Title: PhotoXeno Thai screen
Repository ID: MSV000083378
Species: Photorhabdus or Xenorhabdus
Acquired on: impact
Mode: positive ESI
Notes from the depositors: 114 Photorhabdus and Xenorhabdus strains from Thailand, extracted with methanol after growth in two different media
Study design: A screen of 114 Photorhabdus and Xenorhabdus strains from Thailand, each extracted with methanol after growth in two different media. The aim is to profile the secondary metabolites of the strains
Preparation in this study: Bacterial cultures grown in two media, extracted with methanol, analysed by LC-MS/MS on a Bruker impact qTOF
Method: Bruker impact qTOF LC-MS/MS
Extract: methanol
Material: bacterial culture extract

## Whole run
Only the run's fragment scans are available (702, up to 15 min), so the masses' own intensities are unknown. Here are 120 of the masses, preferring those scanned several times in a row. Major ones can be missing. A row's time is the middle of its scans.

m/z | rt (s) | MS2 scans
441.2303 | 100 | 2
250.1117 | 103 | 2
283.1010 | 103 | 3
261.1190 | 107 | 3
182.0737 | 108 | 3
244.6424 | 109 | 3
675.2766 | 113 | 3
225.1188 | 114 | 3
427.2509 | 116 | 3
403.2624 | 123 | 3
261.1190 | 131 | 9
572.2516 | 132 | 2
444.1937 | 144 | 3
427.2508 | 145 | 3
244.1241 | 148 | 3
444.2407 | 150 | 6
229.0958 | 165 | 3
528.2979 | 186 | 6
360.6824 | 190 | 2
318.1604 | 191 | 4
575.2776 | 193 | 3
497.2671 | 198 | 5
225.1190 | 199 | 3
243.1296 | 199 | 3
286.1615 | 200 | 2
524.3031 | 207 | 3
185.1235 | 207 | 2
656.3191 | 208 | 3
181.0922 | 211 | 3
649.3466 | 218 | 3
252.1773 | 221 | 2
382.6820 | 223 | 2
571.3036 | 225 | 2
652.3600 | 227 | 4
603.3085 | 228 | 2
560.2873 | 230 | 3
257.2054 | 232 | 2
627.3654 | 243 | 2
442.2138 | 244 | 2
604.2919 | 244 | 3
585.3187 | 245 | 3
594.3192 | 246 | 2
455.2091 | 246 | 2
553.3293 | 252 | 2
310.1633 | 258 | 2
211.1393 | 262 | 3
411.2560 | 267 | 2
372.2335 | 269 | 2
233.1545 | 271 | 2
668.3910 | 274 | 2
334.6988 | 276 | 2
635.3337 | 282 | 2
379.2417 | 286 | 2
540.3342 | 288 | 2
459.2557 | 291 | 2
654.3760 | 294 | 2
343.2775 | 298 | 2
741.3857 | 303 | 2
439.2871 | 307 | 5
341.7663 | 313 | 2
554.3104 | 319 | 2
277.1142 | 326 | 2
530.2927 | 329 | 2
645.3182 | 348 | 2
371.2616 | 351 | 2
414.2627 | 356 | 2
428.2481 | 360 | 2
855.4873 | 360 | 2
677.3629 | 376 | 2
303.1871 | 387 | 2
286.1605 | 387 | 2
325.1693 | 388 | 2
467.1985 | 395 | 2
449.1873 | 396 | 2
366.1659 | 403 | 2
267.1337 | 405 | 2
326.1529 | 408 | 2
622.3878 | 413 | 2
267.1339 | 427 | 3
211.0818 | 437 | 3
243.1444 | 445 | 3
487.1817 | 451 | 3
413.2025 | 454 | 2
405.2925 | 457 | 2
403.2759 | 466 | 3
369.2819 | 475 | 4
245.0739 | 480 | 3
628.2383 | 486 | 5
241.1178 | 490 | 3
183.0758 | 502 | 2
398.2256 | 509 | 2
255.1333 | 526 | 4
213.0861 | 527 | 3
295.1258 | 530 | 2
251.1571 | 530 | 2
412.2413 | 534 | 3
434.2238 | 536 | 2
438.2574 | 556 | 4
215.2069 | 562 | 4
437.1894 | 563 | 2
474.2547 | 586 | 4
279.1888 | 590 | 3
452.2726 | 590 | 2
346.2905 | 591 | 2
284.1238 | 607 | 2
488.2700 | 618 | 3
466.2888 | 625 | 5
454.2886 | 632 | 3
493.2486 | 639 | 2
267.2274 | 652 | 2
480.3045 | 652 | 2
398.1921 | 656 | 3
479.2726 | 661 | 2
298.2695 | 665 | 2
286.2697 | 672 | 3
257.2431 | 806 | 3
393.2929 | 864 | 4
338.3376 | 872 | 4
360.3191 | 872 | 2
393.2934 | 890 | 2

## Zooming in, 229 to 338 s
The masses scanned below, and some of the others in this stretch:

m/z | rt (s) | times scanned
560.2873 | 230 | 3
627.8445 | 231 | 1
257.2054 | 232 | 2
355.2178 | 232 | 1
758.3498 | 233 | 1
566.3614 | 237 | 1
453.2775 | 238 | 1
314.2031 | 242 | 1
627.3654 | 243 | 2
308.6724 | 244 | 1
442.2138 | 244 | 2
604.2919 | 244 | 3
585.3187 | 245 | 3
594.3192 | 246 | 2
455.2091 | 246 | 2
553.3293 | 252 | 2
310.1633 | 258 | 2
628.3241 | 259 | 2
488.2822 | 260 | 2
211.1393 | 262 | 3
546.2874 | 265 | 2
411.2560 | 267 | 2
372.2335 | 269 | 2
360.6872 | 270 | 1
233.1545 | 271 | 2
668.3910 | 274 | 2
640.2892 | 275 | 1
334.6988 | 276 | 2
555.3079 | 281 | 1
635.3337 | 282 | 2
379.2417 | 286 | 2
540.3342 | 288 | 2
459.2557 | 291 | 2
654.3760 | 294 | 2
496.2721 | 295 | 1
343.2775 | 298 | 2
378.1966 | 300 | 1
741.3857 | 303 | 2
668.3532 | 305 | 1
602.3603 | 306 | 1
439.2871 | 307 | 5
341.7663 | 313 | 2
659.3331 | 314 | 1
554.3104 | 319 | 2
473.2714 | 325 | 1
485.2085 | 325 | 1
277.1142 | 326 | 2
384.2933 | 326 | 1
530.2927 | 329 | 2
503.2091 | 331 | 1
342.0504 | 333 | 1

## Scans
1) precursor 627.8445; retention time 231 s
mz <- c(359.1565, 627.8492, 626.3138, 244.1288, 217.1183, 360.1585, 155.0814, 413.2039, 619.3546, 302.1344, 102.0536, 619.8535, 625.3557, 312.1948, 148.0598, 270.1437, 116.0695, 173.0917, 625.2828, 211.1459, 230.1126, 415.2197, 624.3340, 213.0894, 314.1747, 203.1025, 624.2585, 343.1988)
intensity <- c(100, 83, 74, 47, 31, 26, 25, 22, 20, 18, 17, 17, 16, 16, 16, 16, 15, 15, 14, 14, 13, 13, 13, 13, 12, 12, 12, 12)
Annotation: Low-mass fragments fit 116.0695 C5H10NO2+, 102.0536 C4H8NO2+.

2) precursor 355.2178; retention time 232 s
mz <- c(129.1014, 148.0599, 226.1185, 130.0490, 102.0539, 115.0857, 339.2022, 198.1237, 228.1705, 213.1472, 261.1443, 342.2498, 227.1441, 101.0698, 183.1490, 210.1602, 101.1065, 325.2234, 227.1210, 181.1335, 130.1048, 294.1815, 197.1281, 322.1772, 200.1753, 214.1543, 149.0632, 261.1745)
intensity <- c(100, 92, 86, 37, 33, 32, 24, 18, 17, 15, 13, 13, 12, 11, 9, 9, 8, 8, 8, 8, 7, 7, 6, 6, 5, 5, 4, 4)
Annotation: Low-mass fragments fit 115.0857 C5H11N2O+, 102.0539 C4H8NO2+, 101.1065 C5H13N2+, 101.0698 C4H9N2O+.

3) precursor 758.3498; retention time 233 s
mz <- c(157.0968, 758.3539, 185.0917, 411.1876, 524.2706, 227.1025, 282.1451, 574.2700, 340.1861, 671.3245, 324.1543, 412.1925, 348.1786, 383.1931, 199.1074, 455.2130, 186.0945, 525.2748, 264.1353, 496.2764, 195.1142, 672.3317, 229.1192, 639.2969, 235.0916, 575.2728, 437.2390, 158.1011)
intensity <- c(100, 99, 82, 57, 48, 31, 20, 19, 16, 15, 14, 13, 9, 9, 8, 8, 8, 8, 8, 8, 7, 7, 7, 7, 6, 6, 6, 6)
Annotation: Ion formula probably C32H52N7O14+. Confidence 0.68.
Fragment ions: 157.0968 = C7H13N2O2+ | 185.0917 = C8H13N2O3+ | 195.1142 = C15H15+ | 199.1074 = C9H15N2O3+ | 671.3245 = C29H47N6O12+ | 758.3539 = C32H52N7O14+ precursor

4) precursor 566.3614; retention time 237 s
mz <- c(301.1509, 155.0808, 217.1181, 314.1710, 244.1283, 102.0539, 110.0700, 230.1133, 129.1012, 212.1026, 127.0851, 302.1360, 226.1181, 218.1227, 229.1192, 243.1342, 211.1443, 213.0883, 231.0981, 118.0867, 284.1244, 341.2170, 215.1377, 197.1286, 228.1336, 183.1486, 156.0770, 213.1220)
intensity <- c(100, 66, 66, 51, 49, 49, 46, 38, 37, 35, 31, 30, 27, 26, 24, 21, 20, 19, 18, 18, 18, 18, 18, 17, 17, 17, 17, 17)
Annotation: Low-mass fragments fit 118.0867 C5H12NO2+, 102.0539 C4H8NO2+.

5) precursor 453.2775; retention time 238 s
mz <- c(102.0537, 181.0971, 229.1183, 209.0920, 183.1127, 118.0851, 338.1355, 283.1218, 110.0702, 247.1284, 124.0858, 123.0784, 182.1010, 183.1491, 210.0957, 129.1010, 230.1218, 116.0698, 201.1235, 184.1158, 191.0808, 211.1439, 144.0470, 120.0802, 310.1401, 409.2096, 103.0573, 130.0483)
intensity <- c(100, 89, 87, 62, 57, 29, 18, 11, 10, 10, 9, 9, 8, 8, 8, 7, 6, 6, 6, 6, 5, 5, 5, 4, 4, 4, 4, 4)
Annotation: Low-mass fragments fit 118.0851 C5H12NO2+, 116.0698 C5H10NO2+, 102.0537 C4H8NO2+.

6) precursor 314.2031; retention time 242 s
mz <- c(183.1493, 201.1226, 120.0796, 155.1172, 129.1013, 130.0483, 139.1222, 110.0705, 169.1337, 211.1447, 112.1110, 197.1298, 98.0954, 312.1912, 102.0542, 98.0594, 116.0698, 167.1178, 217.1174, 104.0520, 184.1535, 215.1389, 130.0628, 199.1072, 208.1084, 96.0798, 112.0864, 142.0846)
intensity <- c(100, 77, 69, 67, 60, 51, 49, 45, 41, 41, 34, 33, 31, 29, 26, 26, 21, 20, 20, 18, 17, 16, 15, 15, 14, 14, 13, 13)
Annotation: Likely formula C15H27N3O4 ([M+H]+, ion C15H28N3O4+). Confidence 0.81.
Fragment ions: 96.0798 = C6H10N+ | 98.0594 = C5H8NO+ | 98.0954 = C6H12N+ | 102.0542 = C4H8NO2+ | 110.0705 = C5H8N3+ | 112.0864 = C5H10N3+ | 112.1110 = C7H14N+ | 116.0698 = C5H10NO2+ | 129.1013 = C6H13N2O+ | 130.0483 = C5H8NO3+ | 130.0628 = C9H8N+ | 139.1222 = C8H15N2+ | 142.0846 = C7H12NO2+ | 155.1172 = C8H15N2O+ | 167.1178 = C9H15N2O+ | 169.1337 = C9H17N2O+ | 183.1493 = C10H19N2O+ | 199.1072 = C9H15N2O3+ | 201.1226 = C9H17N2O3+ | 211.1447 = C11H19N2O2+ | 215.1389 = C10H19N2O3+ | 217.1174 = C9H17N2O4+

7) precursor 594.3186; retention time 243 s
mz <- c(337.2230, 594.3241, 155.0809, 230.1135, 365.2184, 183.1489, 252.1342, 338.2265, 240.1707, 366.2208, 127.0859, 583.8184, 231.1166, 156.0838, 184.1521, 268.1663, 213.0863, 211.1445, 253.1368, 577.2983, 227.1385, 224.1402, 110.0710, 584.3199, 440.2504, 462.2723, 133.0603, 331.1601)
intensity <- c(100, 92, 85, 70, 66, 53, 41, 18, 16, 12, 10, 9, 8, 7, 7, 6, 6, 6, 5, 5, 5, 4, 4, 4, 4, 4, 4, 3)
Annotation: [M+H]+ of C27H43N7O8; a weak lead is CCC(C)C(NC(=O)C1CCCN1C(=O)CNC(=O)C1CCCN1)C(=O)N1CCCC1C(=O)NC(CC(N)=O)C(=O)O or something close to it. Confidence 0.68.
Fragment ions: 127.0859 = C6H11N2O+ | 155.0809 = C7H11N2O2+ | 183.1489 = C10H19N2O+ | 227.1385 = C11H19N2O3+ | 577.2983 = C27H41N6O8+ | 594.3241 = C27H44N7O8+ precursor

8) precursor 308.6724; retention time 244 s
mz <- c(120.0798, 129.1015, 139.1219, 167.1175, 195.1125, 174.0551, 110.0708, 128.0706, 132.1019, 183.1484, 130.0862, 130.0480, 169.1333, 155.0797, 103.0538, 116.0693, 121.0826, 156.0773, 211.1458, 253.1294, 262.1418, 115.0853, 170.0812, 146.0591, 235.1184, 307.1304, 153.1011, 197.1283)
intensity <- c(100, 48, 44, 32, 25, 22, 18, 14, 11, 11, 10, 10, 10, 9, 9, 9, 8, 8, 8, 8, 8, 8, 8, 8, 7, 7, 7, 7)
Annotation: Not annotated.

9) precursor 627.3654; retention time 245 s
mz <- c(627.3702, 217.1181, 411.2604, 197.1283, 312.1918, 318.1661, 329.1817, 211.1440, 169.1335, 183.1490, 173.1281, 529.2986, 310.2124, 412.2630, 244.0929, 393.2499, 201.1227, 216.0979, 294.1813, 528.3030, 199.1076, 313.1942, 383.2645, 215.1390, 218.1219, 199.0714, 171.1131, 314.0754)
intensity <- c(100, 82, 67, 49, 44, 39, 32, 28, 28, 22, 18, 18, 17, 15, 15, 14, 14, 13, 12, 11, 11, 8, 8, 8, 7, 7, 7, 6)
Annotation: [M+H]+ of C29H50N6O9; a weak lead is CCC(C)C(NC(=O)C1CCCN1C(=O)C(N)C(C)C)C(=O)NC(C(=O)N1CCCC1C(=O)NC(C(=O)O)C(C)O)C(C)O or something close to it. Confidence 0.52. Class: Polypeptides.
Fragment ions: 169.1335 = C9H17N2O+ | 171.1131 = C8H15N2O2+ | 173.1281 = C8H17N2O2+ | 183.1490 = C10H19N2O+ | 197.1283 = C10H17N2O2+ | 199.1076 = C9H15N2O3+ | 201.1227 = C9H17N2O3+ | 211.1440 = C11H19N2O2+ | 215.1390 = C10H19N2O3+ | 216.0979 = C8H14N3O4+ | 314.0754 = C15H12N3O5+ | 528.3030 = C24H42N5O8+ | 627.3702 = C29H51N6O9+ precursor
Candidates for C29H50N6O9 [M+H]+, with the chance of each: 0.26 CCC(C)C(NC(=O)C1CCCN1C(=O)C(N)C(C)C)C(=O)NC(C(=O)N1CCCC1C(=O)NC(C(=O)O)C(C)O)C(C)O | 0.06 CC(C)CC(NC(=O)C1CCCN1C(=O)C(N)C(C)C)C(=O)NC(C(=O)N1CCCC1C(=O)NC(C(=O)O)C(C)O)C(C)O (in silico) | 0.68 other

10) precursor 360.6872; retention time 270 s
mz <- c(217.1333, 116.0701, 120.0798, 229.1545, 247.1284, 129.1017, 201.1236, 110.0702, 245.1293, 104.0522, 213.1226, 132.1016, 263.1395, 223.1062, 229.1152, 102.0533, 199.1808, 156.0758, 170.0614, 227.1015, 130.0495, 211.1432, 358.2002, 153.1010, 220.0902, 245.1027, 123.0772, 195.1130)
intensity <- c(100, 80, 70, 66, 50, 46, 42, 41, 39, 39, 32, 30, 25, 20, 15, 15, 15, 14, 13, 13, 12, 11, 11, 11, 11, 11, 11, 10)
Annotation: Low-mass fragments fit 116.0701 C5H10NO2+, 102.0533 C4H8NO2+.

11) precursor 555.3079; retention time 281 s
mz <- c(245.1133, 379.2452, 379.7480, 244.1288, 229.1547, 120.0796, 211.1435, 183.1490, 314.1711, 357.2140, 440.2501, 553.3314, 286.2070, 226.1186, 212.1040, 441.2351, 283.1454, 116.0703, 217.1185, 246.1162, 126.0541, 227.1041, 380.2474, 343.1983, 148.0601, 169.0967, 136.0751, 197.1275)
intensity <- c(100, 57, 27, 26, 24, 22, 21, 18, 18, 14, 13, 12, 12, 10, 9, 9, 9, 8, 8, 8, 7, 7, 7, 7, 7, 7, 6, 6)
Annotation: Low-mass fragments fit 116.0703 C5H10NO2+.

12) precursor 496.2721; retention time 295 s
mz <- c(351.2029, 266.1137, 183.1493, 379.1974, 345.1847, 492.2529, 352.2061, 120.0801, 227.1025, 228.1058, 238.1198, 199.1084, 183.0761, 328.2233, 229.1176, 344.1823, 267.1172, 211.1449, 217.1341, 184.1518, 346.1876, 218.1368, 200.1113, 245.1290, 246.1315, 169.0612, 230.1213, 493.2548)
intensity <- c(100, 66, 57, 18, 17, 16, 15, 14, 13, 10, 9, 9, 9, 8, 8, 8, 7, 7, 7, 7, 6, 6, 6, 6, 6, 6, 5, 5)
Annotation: Likely formula C23H37N5O7 ([M+H]+, ion C23H38N5O7+). Confidence 0.94. Class: Polypeptides.
Fragment ions: 169.0612 = C7H9N2O3+ | 183.0761 = C8H11N2O3+ | 183.1493 = C10H19N2O+ | 200.1113 = C7H14N5O2+ | 217.1341 = C13H17N2O+ | 227.1025 = C10H15N2O4+ | 229.1176 = C10H17N2O4+ | 230.1213 = C8H16N5O3+ | 345.1847 = C17H29O7+ | 379.1974 = C18H27N4O5+
Candidates for C23H37N5O7 [M+H]+, with the chance of each: 0.15 CCC(C)C(NC(=O)C1CCCN1C(=O)CNC(=O)C1CCC(=O)N1)C(=O)NC(C(=O)O)C(C)C (in silico) | 0.04 CC(C)CC(NC(=O)C1CCCN1C(=O)CNC(=O)C1CCC(=O)N1)C(=O)NC(C(=O)O)C(C)C (in silico) | 0.81 other

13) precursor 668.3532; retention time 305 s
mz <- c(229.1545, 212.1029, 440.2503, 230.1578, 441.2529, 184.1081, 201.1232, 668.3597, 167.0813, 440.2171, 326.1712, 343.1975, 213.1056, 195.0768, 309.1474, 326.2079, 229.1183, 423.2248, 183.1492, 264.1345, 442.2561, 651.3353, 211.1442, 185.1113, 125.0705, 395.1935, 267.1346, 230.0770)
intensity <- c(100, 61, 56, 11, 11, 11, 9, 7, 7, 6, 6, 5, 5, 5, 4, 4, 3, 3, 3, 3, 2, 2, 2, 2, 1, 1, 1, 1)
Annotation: Likely formula C30H49N7O10 ([M+H]+, ion C30H50N7O10+). Confidence 1.00. Class: Peptidomimetics.
Fragment ions: 167.0813 = C8H11N2O2+ | 184.1081 = C8H14N3O2+ | 195.0768 = C9H11N2O3+ | 201.1232 = C9H17N2O3+ | 212.1029 = C9H14N3O3+ | 229.1545 = C11H21N2O3+ | 668.3597 = C30H50N7O10+ precursor

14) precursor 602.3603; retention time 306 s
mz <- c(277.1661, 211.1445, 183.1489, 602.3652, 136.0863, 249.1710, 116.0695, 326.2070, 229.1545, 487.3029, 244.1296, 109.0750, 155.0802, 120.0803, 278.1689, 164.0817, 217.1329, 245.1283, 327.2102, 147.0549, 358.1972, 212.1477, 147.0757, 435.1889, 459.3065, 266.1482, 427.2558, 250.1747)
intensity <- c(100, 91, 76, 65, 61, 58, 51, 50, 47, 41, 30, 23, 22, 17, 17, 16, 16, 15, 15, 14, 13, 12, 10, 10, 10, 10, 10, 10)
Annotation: Likely formula C30H47N7O6 ([M+H]+, ion C30H48N7O6+). Confidence 0.94. Class: Polypeptides.
Fragment ions: 109.0750 = C6H9N2+ | 116.0695 = C5H10NO2+ | 136.0863 = C7H10N3+ | 147.0549 = C8H7N2O+ | 147.0757 = C5H11N2O3+ | 155.0802 = C7H11N2O2+ | 164.0817 = C8H10N3O+ | 183.1489 = C10H19N2O+ | 217.1329 = C13H17N2O+ | 229.1545 = C11H21N2O3+ | 266.1482 = C13H20N3O3+ | 602.3652 = C30H48N7O6+ precursor

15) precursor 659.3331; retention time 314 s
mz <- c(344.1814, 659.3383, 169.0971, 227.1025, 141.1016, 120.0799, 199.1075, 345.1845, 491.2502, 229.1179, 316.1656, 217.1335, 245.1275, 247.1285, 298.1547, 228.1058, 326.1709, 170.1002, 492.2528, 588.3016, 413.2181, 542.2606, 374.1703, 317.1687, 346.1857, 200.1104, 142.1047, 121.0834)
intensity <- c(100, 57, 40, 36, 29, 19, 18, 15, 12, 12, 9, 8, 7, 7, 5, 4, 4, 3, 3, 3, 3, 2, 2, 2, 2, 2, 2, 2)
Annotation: Likely formula C32H46N6O9 ([M+H]+, ion C32H47N6O9+). Confidence 1.00. Class: Carboxylic acids and derivatives.
Fragment ions: 141.1016 = C7H13N2O+ | 169.0971 = C8H13N2O2+ | 199.1075 = C9H15N2O3+ | 217.1335 = C13H17N2O+ | 245.1275 = C14H17N2O2+ | 659.3383 = C32H47N6O9+ precursor
Candidates for C32H46N6O9 [M+H]+, with the chance of each: 0.23 CC(N)C(=O)N1CCCC1C(=O)NC(Cc1ccccc1)C(=O)N1CCCC1C(=O)NC(CCC(=O)O)C(=O)NC(C(=O)O)C(C)C (in silico) | 0.77 other

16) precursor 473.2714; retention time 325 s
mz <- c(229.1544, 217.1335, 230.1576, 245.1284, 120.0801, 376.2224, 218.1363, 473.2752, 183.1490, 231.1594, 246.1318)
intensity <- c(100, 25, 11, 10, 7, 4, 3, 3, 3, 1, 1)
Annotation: Likely formula C25H36N4O5 ([M+H]+, ion C25H37N4O5+). Confidence 1.00. Class: Polypeptides.
Fragment ions: 217.1335 = C13H17N2O+ | 229.1544 = C11H21N2O3+ | 473.2752 = C25H37N4O5+ precursor
Candidates for C25H36N4O5 [M+H]+, with the chance of each: 0.19 CCC(C)C(NC(=O)C1CCCN1C(=O)C(Cc1ccccc1)NC(=O)C1CCCN1)C(=O)O (in silico) | 0.03 CC(C)CC(NC(=O)C1CCCN1C(=O)C(Cc1ccccc1)NC(=O)C1CCCN1)C(=O)O (in silico) | 0.78 other

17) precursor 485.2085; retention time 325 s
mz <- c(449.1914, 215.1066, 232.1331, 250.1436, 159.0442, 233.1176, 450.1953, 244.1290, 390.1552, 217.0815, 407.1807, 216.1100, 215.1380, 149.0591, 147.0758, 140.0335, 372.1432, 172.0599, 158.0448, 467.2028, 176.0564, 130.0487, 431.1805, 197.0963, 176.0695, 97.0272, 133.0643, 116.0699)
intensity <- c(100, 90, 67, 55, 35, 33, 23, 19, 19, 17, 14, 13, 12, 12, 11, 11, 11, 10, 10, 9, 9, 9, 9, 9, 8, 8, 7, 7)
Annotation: Likely formula C22H32N2O10 ([M+H]+, ion C22H33N2O10+). Confidence 0.99. Class: Carboxylic acids and derivatives.
Fragment ions: 97.0272 = C5H5O2+ | 116.0699 = C5H10NO2+ | 130.0487 = C5H8NO3+ | 133.0643 = C9H9O+ | 140.0335 = C6H6NO3+ | 147.0758 = C5H11N2O3+ | 149.0591 = C9H9O2+ | 158.0448 = C6H8NO4+ | 159.0442 = C10H7O2+ | 172.0599 = C7H10NO4+ | 176.0695 = C10H10NO2+ | 197.0963 = C14H13O+ | 215.1066 = C14H15O2+ | 215.1380 = C10H19N2O3+ | 217.0815 = C8H13N2O5+ | 232.1331 = C14H18NO2+ | 233.1176 = C14H17O3+ | 250.1436 = C14H20NO3+ | 372.1432 = C20H22NO6+ | 390.1552 = C20H24NO7+ | 407.1807 = C20H27N2O7+ | 431.1805 = C22H27N2O7+ | 449.1914 = C22H29N2O8+ | 467.2028 = C22H31N2O9+
Candidates for C22H32N2O10 [M+H]+, with the chance of each: 0.18 CC(=O)NC(CC(=O)O)C(O)C(O)C(=O)NC(CC(C)C)C(O)Cc1cccc(O)c1C(=O)O (in silico) | 0.82 other

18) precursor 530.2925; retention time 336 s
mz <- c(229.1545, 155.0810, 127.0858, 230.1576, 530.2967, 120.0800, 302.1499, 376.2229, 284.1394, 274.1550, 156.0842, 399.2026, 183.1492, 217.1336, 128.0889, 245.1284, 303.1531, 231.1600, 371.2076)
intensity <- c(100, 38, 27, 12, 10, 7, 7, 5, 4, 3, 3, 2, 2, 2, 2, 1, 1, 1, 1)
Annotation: Likely formula C27H39N5O6 ([M+H]+, ion C27H40N5O6+). Confidence 0.99. Class: Polypeptides.
Fragment ions: 127.0858 = C6H11N2O+ | 155.0810 = C7H11N2O2+ | 229.1545 = C11H21N2O3+ | 302.1499 = C16H20N3O3+ | 530.2967 = C27H40N5O6+ precursor
Candidates for C27H39N5O6 [M+H]+, with the chance of each: 0.49 CCC(C)C(NC(=O)C1CCCN1C(=O)C(Cc1ccccc1)NC(=O)C1CCCN1C(=O)CN)C(=O)O | 0.21 CC(C)CC(NC(=O)C1CCCN1C(=O)C(Cc1ccccc1)NC(=O)C1CCCN1C(=O)CN)C(=O)O | 0.30 other

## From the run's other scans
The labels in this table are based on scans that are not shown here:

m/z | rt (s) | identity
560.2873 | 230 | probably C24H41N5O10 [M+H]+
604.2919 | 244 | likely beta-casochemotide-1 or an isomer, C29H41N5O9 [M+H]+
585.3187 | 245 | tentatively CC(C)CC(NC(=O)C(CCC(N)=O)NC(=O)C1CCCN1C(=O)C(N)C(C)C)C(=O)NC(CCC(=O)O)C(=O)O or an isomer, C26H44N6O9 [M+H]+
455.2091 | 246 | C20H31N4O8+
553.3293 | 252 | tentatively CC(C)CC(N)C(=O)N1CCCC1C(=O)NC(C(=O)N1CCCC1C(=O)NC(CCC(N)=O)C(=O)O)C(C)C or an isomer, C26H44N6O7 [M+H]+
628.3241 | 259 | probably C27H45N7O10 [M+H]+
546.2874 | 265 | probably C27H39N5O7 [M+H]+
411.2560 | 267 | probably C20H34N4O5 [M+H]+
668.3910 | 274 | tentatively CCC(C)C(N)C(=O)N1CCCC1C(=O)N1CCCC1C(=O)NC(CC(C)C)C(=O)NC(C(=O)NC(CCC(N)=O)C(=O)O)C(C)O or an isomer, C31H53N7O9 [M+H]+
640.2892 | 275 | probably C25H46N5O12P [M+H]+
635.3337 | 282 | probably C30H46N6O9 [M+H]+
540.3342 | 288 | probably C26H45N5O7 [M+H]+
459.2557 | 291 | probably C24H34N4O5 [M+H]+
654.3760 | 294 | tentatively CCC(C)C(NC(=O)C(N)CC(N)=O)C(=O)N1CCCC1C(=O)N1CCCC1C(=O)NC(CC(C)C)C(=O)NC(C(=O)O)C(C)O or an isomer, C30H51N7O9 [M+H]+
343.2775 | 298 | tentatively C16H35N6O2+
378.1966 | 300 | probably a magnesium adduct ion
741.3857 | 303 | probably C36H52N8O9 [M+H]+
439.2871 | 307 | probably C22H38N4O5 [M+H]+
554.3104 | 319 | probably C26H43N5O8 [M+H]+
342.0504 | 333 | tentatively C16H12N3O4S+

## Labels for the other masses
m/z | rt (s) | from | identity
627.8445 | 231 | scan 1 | unknown
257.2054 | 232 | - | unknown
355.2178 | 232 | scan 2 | unknown
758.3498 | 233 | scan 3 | tentatively C32H52N7O14+
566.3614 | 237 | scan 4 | unknown
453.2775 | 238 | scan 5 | unknown
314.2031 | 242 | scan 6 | probably C15H27N3O4 [M+H]+
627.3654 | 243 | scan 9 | tentatively CCC(C)C(NC(=O)C1CCCN1C(=O)C(N)C(C)C)C(=O)NC(C(=O)N1CCCC1C(=O)NC(C(=O)O)C(C)O)C(C)O or an isomer, C29H50N6O9 [M+H]+
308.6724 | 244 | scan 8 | unknown
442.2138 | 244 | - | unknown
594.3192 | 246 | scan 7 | tentatively CCC(C)C(NC(=O)C1CCCN1C(=O)CNC(=O)C1CCCN1)C(=O)N1CCCC1C(=O)NC(CC(N)=O)C(=O)O or an isomer, C27H43N7O8 [M+H]+
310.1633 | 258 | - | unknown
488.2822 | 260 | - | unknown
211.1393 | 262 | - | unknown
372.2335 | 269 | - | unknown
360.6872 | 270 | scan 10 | unknown
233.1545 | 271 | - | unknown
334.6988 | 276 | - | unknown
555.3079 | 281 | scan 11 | unknown
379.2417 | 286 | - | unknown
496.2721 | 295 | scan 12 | probably C23H37N5O7 [M+H]+
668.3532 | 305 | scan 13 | probably C30H49N7O10 [M+H]+
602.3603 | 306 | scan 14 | probably C30H47N7O6 [M+H]+
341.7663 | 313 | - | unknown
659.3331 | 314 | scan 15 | probably C32H46N6O9 [M+H]+
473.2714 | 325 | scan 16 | probably C25H36N4O5 [M+H]+
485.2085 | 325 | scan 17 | probably C22H32N2O10 [M+H]+
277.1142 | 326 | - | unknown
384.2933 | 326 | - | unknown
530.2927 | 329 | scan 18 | probably C27H39N5O6 [M+H]+
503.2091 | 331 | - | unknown